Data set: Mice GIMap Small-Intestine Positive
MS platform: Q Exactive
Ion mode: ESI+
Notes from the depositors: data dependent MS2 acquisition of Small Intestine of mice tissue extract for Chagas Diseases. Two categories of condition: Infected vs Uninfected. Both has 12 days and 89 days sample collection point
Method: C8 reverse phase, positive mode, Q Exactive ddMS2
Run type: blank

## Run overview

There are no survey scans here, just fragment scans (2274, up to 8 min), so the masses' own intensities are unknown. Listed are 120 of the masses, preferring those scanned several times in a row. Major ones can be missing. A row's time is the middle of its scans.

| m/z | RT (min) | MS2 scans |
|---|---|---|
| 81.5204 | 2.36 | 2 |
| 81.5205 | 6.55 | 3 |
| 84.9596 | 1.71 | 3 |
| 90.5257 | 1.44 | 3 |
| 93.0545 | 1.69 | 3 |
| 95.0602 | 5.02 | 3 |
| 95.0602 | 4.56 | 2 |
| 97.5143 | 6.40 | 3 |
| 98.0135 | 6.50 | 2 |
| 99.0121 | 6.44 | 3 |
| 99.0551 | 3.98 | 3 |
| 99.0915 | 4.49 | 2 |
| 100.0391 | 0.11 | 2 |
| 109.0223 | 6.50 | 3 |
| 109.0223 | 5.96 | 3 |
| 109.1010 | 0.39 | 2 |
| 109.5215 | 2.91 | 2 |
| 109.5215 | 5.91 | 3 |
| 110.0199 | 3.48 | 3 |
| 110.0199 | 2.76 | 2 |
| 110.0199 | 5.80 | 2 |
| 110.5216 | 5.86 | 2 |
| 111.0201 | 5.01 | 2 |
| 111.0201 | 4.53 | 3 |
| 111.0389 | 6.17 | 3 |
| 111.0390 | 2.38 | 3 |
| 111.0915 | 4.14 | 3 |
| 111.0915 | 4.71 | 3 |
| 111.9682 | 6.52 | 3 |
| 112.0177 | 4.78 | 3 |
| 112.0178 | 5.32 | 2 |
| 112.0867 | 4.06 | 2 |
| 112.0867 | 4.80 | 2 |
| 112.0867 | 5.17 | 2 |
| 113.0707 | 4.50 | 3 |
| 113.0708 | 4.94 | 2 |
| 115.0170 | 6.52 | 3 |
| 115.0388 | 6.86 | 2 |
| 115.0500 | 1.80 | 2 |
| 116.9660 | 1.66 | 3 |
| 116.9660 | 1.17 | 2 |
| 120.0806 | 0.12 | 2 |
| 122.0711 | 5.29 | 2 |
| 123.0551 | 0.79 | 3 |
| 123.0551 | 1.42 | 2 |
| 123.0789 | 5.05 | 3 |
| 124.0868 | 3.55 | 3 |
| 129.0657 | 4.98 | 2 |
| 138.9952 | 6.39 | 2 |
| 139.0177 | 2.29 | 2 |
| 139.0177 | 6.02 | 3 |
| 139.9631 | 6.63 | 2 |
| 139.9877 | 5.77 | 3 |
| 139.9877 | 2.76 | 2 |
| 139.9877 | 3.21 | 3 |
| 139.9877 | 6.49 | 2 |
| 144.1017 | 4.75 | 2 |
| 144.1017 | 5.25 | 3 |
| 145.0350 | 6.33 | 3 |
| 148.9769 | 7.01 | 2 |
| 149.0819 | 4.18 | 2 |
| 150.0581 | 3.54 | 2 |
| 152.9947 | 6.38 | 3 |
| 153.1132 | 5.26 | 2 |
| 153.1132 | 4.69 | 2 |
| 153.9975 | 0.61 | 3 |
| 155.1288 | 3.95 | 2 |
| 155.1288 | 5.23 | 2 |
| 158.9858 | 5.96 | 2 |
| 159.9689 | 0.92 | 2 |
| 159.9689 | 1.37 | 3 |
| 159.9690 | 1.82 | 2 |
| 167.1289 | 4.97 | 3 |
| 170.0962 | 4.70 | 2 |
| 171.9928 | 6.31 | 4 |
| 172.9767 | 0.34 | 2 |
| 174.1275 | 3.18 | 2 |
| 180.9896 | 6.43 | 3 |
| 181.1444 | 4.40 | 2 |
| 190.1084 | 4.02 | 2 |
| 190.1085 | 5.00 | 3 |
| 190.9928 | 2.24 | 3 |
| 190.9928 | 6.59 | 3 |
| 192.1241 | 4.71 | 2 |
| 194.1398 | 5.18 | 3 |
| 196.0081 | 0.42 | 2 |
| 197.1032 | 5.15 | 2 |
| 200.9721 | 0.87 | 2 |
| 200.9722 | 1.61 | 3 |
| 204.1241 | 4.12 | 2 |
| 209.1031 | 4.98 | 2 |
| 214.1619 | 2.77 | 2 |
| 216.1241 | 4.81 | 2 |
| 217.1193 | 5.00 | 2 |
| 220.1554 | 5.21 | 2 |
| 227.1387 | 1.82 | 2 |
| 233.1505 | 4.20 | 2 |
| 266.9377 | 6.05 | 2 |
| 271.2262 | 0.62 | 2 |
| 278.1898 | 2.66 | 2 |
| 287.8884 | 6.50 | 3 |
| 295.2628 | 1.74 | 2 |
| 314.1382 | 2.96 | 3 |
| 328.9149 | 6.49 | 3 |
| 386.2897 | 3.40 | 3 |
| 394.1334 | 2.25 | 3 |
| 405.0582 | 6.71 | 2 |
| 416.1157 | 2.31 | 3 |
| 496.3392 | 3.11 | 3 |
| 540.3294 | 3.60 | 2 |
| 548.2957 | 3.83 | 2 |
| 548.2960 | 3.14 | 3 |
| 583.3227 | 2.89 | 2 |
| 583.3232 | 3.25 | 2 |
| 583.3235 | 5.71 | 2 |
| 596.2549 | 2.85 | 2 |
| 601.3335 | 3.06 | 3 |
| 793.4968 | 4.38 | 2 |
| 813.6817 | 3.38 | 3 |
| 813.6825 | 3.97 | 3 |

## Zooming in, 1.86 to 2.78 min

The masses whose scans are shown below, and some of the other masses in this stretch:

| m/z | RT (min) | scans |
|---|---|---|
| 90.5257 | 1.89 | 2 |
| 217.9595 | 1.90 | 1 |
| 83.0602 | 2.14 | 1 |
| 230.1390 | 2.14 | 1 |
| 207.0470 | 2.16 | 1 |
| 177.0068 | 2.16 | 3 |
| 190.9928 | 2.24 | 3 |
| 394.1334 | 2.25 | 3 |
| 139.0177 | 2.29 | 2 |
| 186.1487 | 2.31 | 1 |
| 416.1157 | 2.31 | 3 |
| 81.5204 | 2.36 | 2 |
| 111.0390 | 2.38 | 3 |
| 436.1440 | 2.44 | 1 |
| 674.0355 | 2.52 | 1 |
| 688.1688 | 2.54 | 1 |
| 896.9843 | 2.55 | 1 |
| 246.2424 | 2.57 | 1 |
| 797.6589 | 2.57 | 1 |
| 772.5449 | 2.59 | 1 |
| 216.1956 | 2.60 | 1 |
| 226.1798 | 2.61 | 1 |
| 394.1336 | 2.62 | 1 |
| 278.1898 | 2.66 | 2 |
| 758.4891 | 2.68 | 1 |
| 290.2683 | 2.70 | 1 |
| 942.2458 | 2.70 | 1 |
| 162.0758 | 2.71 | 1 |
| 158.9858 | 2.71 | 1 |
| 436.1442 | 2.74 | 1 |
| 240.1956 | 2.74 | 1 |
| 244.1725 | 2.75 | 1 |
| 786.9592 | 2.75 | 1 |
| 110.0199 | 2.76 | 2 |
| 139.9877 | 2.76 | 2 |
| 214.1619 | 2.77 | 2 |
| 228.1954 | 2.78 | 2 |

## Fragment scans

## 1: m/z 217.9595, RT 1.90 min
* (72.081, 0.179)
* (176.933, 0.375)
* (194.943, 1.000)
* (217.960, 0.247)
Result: Likely salt cluster ion: C4H7NO3NaK2+. Estimated probability 0.97.

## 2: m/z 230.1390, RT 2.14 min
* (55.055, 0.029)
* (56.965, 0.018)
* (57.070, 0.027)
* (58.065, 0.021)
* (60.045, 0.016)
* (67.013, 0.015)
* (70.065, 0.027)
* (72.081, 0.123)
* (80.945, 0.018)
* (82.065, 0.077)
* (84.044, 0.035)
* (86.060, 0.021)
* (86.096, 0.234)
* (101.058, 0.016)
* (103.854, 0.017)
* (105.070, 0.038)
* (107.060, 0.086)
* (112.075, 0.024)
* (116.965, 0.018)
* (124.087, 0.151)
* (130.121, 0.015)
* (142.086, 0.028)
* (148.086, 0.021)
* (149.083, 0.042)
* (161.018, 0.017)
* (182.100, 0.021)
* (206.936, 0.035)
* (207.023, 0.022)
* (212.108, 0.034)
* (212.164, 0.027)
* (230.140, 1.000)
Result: Tentative composition C12H16N5+. This spectrum alone may not be enough to confirm it. Estimated probability 0.75.
Assigned peaks:
  230.140 = precursor
  149.083 = C7H9N4+ (C5H7N lost)
  148.086 = C8H10N3+ (C4H6N2 lost)
  124.087 = C6H10N3+
  107.060 = C6H7N2+
  105.070 = C8H9+
  86.096 = C5H12N+
  82.065 = C5H8N+
  72.081 = C4H10N+
  70.065 = C4H8N+
  58.065 = C3H8N+
  57.070 = C4H9+
  55.055 = C4H7+

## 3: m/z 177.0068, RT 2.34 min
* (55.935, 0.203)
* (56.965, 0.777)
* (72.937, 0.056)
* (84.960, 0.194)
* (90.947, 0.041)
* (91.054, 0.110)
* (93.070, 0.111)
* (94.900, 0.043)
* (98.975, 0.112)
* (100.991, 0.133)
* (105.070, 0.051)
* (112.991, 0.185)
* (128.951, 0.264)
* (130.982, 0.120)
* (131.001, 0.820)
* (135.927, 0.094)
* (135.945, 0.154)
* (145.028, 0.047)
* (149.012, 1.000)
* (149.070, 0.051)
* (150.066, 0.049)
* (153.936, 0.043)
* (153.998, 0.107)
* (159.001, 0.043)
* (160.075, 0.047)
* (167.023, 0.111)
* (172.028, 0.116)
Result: Likely inorganic or metal-containing ion. Estimated probability 0.80.

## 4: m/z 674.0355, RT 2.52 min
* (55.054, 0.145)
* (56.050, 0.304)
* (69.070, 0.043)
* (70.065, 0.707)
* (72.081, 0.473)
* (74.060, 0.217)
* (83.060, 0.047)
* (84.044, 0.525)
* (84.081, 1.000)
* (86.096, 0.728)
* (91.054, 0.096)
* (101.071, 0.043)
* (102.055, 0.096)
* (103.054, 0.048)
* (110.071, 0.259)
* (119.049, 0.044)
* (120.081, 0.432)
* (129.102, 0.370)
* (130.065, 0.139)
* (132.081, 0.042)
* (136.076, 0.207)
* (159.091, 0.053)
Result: Small ions: 159.091 C10H11N2+, 136.076 C8H10NO+, 130.065 C9H8N+, 129.102 C6H13N2O+, 120.081 C8H10N+, 110.071 C5H8N3+, 102.055 C4H8NO2+, 91.054 C7H7+, 86.096 C5H12N+, 84.081 C5H10N+, 84.044 C4H6NO+, 74.060 C3H8NO+, 72.081 C4H10N+, 70.065 C4H8N+, 56.050 C3H6N+, 55.054 C4H7+. Possible markers: 136.076 (tyrosine immonium), 120.081 (phenylalanine immonium), 110.071 (histidine immonium). Formula: undetermined. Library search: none.

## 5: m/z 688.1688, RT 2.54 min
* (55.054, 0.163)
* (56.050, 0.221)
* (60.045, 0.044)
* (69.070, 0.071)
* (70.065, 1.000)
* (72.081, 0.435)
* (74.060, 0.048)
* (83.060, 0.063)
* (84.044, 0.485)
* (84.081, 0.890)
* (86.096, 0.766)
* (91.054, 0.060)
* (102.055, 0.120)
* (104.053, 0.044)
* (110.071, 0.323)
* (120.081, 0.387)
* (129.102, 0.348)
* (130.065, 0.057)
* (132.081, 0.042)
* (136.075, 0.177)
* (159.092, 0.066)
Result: Small ions: 159.092 C10H11N2+, 136.075 C8H10NO+, 130.065 C9H8N+, 129.102 C6H13N2O+, 120.081 C8H10N+, 110.071 C5H8N3+, 102.055 C4H8NO2+, 91.054 C7H7+, 86.096 C5H12N+, 84.081 C5H10N+, 84.044 C4H6NO+, 83.060 C4H7N2+, 72.081 C4H10N+, 70.065 C4H8N+, 69.070 C5H9+, 56.050 C3H6N+, 55.054 C4H7+. Possible markers: 136.075 (tyrosine immonium), 120.081 (phenylalanine immonium), 110.071 (histidine immonium). Formula: undetermined. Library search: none.

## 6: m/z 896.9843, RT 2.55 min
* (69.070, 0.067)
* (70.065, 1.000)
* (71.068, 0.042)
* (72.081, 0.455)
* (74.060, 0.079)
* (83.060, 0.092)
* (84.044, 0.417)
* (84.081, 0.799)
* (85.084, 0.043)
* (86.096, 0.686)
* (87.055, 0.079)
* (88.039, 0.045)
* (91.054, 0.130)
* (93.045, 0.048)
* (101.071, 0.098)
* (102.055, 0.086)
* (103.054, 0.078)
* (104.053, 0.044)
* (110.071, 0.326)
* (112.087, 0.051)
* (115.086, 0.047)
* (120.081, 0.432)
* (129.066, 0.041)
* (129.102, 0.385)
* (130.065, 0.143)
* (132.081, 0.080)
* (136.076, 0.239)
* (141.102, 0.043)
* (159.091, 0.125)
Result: Small ions: 159.091 C10H11N2+, 136.076 C8H10NO+, 132.081 C9H10N+, 130.065 C9H8N+, 129.102 C6H13N2O+, 120.081 C8H10N+, 112.087 C5H10N3+, 110.071 C5H8N3+, 103.054 C8H7+, 102.055 C4H8NO2+, 101.071 C4H9N2O+, 91.054 C7H7+, 87.055 C3H7N2O+, 86.096 C5H12N+, 84.081 C5H10N+, 84.044 C4H6NO+, 83.060 C4H7N2+, 74.060 C3H8NO+, 72.081 C4H10N+, 70.065 C4H8N+, 69.070 C5H9+. Possible markers: 136.076 (tyrosine immonium), 120.081 (phenylalanine immonium), 110.071 (histidine immonium). Formula: undetermined. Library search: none.

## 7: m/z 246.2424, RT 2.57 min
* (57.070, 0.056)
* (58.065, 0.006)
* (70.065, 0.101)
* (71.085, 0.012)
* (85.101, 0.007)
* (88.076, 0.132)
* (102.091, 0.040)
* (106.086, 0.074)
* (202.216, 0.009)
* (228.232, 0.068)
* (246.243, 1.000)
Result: The ion is C14H32NO2+. Estimated probability 1.00.
Assigned peaks:
  246.243 = precursor
  228.232 = C14H30NO+ (H2O lost)
  202.216 = C12H28NO+ (C2H4O lost)
  85.101 = C6H13+
  71.085 = C5H11+
  57.070 = C4H9+

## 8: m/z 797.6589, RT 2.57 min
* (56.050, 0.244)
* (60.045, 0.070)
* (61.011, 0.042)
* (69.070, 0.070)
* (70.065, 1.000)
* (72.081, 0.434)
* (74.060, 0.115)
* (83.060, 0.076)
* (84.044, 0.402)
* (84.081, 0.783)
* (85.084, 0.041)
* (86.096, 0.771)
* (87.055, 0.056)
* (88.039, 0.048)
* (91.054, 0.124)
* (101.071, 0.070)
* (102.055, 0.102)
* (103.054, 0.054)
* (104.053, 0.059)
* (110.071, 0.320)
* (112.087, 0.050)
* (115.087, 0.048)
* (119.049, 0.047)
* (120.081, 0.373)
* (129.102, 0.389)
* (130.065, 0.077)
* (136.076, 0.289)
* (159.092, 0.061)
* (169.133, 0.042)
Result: Small ions: 159.092 C10H11N2+, 136.076 C8H10NO+, 130.065 C9H8N+, 129.102 C6H13N2O+, 120.081 C8H10N+, 112.087 C5H10N3+, 110.071 C5H8N3+, 103.054 C8H7+, 102.055 C4H8NO2+, 101.071 C4H9N2O+, 91.054 C7H7+, 87.055 C3H7N2O+, 86.096 C5H12N+, 84.081 C5H10N+, 84.044 C4H6NO+, 83.060 C4H7N2+, 74.060 C3H8NO+, 72.081 C4H10N+, 70.065 C4H8N+, 69.070 C5H9+, 60.045 C2H6NO+, 56.050 C3H6N+. Possible markers: 136.076 (tyrosine immonium), 120.081 (phenylalanine immonium), 110.071 (histidine immonium). Formula: undetermined. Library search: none.

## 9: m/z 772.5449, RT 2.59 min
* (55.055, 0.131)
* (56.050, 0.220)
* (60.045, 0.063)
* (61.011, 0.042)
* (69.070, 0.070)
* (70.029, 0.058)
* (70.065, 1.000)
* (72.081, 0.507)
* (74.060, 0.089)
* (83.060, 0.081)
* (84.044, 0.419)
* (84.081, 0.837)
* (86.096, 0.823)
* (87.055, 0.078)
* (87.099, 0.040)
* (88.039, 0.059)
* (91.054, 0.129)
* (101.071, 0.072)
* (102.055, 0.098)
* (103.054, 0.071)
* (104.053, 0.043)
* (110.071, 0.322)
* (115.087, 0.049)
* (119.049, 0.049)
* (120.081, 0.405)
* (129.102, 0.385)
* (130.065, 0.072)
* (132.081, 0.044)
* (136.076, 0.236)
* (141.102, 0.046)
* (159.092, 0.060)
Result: Small ions: 159.092 C10H11N2+, 136.076 C8H10NO+, 130.065 C9H8N+, 129.102 C6H13N2O+, 120.081 C8H10N+, 110.071 C5H8N3+, 103.054 C8H7+, 102.055 C4H8NO2+, 101.071 C4H9N2O+, 91.054 C7H7+, 88.039 C3H6NO2+, 87.055 C3H7N2O+, 86.096 C5H12N+, 84.081 C5H10N+, 84.044 C4H6NO+, 83.060 C4H7N2+, 74.060 C3H8NO+, 72.081 C4H10N+, 70.065 C4H8N+, 70.029 C3H4NO+, 69.070 C5H9+, 60.045 C2H6NO+, 56.050 C3H6N+, 55.055 C4H7+. Possible markers: 136.076 (tyrosine immonium), 120.081 (phenylalanine immonium), 110.071 (histidine immonium). Formula: undetermined. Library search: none.

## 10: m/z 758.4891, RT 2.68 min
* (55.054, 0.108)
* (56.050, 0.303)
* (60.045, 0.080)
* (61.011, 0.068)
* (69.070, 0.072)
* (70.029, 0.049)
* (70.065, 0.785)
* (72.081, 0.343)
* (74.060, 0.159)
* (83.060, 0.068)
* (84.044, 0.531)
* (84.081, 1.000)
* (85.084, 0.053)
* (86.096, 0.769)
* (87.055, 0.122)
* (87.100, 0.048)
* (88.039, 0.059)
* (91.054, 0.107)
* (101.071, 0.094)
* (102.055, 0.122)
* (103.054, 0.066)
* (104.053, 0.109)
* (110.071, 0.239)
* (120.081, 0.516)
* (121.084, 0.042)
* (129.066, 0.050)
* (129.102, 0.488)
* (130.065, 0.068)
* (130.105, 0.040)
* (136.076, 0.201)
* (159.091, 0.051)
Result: Small ions: 159.091 C10H11N2+, 136.076 C8H10NO+, 130.065 C9H8N+, 129.102 C6H13N2O+, 129.066 C5H9N2O2+, 120.081 C8H10N+, 110.071 C5H8N3+, 103.054 C8H7+, 102.055 C4H8NO2+, 101.071 C4H9N2O+, 91.054 C7H7+, 88.039 C3H6NO2+, 87.055 C3H7N2O+, 86.096 C5H12N+, 84.081 C5H10N+, 84.044 C4H6NO+, 83.060 C4H7N2+, 74.060 C3H8NO+, 72.081 C4H10N+, 70.065 C4H8N+, 69.070 C5H9+, 60.045 C2H6NO+, 56.050 C3H6N+, 55.054 C4H7+. Possible markers: 136.076 (tyrosine immonium), 120.081 (phenylalanine immonium), 110.071 (histidine immonium). Tentative formulas, best first: C37H68N5O11+ 0.13. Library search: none.

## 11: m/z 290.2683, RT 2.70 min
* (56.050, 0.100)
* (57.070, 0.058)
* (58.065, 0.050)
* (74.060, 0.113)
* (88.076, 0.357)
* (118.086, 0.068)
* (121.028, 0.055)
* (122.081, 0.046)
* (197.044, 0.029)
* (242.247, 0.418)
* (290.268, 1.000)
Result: The ion is C16H36NO3+. Estimated probability 0.99. Likely class: Organonitrogen compounds.
Assigned peaks:
  290.268 = precursor
  242.247 = C15H32NO+ (CH4O2 lost)
  122.081 = C4H12NO3+
  118.086 = C5H12NO2+
  88.076 = C4H10NO+
  74.060 = C3H8NO+
  58.065 = C3H8N+
  57.070 = C4H9+
  56.050 = C3H6N+

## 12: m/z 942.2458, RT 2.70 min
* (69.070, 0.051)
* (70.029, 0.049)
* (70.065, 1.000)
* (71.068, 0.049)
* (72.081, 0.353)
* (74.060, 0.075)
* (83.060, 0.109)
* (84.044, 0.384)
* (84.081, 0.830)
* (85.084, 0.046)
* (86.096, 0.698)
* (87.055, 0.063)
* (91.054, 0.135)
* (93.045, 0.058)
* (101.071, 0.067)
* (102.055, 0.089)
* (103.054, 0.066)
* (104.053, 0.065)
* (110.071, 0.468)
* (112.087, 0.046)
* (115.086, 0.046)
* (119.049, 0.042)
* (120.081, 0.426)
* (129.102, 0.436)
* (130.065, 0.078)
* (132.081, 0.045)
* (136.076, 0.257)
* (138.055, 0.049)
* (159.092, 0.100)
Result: Small ions: 159.092 C10H11N2+, 136.076 C8H10NO+, 130.065 C9H8N+, 129.102 C6H13N2O+, 120.081 C8H10N+, 110.071 C5H8N3+, 103.054 C8H7+, 102.055 C4H8NO2+, 101.071 C4H9N2O+, 93.045 C5H5N2+, 91.054 C7H7+, 87.055 C3H7N2O+, 86.096 C5H12N+, 84.081 C5H10N+, 84.044 C4H6NO+, 83.060 C4H7N2+, 74.060 C3H8NO+, 72.081 C4H10N+, 70.065 C4H8N+, 69.070 C5H9+. Possible markers: 136.076 (tyrosine immonium), 120.081 (phenylalanine immonium), 110.071 (histidine immonium). Formula: undetermined. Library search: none.

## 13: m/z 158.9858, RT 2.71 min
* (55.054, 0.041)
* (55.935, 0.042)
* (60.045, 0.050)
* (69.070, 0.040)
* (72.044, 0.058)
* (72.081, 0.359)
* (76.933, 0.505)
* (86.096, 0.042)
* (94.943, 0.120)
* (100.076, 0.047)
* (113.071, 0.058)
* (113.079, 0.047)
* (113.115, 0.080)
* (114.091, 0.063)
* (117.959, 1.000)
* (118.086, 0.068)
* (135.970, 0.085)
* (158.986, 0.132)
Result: Likely chromium adduct ion: CrC3H6N3Na+. Estimated probability 0.72.

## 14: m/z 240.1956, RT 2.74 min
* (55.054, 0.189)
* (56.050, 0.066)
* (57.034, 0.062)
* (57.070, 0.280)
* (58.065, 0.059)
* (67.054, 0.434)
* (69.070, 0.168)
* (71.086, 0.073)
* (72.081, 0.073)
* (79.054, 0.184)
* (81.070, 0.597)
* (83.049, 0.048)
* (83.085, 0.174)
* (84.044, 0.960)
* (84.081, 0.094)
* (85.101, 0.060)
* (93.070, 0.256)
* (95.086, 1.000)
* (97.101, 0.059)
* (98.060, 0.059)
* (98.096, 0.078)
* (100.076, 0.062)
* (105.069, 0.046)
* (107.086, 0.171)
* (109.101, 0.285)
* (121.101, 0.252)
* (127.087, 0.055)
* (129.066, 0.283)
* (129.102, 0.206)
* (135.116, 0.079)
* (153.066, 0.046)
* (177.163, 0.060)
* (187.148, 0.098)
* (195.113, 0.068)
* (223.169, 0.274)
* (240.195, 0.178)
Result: The ion is C14H26NO2+. Estimated probability 0.99.
Assigned peaks:
  240.195 = precursor
  223.169 = C14H23O2+ (NH3 lost)
  187.148 = C14H19+ (2 H2O + NH3 lost)
  135.116 = C10H15+
  121.101 = C9H13+
  109.101 = C8H13+
  107.086 = C8H11+
  105.069 = C8H9+
  97.101 = C7H13+
  95.086 = C7H11+
  93.070 = C7H9+
  85.101 = C6H13+
  83.085 = C6H11+
  83.049 = C5H7O+
  81.070 = C6H9+
  79.054 = C6H7+
  71.086 = C5H11+
  69.070 = C5H9+
  67.054 = C5H7+
  57.070 = C4H9+
  57.034 = C3H5O+
  55.054 = C4H7+

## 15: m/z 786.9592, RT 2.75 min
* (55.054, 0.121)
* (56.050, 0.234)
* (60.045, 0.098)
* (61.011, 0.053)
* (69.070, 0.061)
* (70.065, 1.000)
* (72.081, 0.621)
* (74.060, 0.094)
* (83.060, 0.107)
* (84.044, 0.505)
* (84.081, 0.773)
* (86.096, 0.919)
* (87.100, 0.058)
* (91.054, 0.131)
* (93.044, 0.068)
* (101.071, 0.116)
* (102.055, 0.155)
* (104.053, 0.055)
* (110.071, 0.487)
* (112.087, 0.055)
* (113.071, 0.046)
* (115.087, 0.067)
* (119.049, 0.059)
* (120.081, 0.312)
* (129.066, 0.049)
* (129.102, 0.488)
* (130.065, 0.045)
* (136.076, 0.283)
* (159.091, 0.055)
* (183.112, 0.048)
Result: Small ions: 159.091 C10H11N2+, 136.076 C8H10NO+, 129.102 C6H13N2O+, 120.081 C8H10N+, 115.087 C5H11N2O+, 112.087 C5H10N3+, 110.071 C5H8N3+, 102.055 C4H8NO2+, 101.071 C4H9N2O+, 93.044 C5H5N2+, 91.054 C7H7+, 86.096 C5H12N+, 84.081 C5H10N+, 84.044 C4H6NO+, 83.060 C4H7N2+, 74.060 C3H8NO+, 72.081 C4H10N+, 70.065 C4H8N+, 69.070 C5H9+, 60.045 C2H6NO+, 56.050 C3H6N+, 55.054 C4H7+. Possible markers: 136.076 (tyrosine immonium), 120.081 (phenylalanine immonium), 110.071 (histidine immonium). Formula: undetermined. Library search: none.

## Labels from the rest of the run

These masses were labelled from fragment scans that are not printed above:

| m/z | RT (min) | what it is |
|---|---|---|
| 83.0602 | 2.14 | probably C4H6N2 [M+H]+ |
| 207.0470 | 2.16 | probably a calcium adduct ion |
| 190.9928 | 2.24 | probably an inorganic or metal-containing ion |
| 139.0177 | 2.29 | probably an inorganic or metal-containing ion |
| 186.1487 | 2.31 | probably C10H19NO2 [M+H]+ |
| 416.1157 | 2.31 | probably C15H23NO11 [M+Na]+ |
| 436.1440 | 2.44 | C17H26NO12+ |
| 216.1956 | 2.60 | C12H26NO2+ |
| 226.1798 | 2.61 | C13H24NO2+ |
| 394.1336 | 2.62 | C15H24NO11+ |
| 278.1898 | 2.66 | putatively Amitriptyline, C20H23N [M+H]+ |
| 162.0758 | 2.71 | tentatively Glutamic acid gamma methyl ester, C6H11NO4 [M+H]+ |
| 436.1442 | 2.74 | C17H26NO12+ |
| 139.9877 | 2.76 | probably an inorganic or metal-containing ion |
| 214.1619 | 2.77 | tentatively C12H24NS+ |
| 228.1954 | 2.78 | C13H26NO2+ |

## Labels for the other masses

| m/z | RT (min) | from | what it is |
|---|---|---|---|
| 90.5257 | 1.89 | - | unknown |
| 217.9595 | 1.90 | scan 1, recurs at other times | probably a salt cluster ion (perhaps background, or a peak's tail) |
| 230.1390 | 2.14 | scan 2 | tentatively C12H16N5+ |
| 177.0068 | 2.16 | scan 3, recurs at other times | probably an inorganic or metal-containing ion (perhaps background, or a peak's tail) |
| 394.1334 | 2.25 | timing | probably [M+H]+ of the molecule that gives 416.1157 (C15H23NO11) |
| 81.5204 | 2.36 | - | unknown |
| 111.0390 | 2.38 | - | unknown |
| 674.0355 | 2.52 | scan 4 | unknown |
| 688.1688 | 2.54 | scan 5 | unknown |
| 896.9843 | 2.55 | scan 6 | unknown |
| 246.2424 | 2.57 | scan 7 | C14H32NO2+ |
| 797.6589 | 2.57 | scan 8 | unknown |
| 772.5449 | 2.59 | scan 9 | unknown |
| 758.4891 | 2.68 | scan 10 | unknown |
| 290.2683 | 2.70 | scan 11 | C16H36NO3+ |
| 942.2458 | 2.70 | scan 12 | unknown |
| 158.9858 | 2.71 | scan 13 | probably a chromium adduct ion |
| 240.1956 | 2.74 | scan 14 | C14H26NO2+ |
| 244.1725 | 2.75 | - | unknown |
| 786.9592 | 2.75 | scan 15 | unknown |
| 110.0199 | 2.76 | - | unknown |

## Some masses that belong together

- At 2.31 min, 2 masses probably come from one molecule, C15H23NO11: 416.1157 [M+Na]+ and 394.1334 [M+H]+.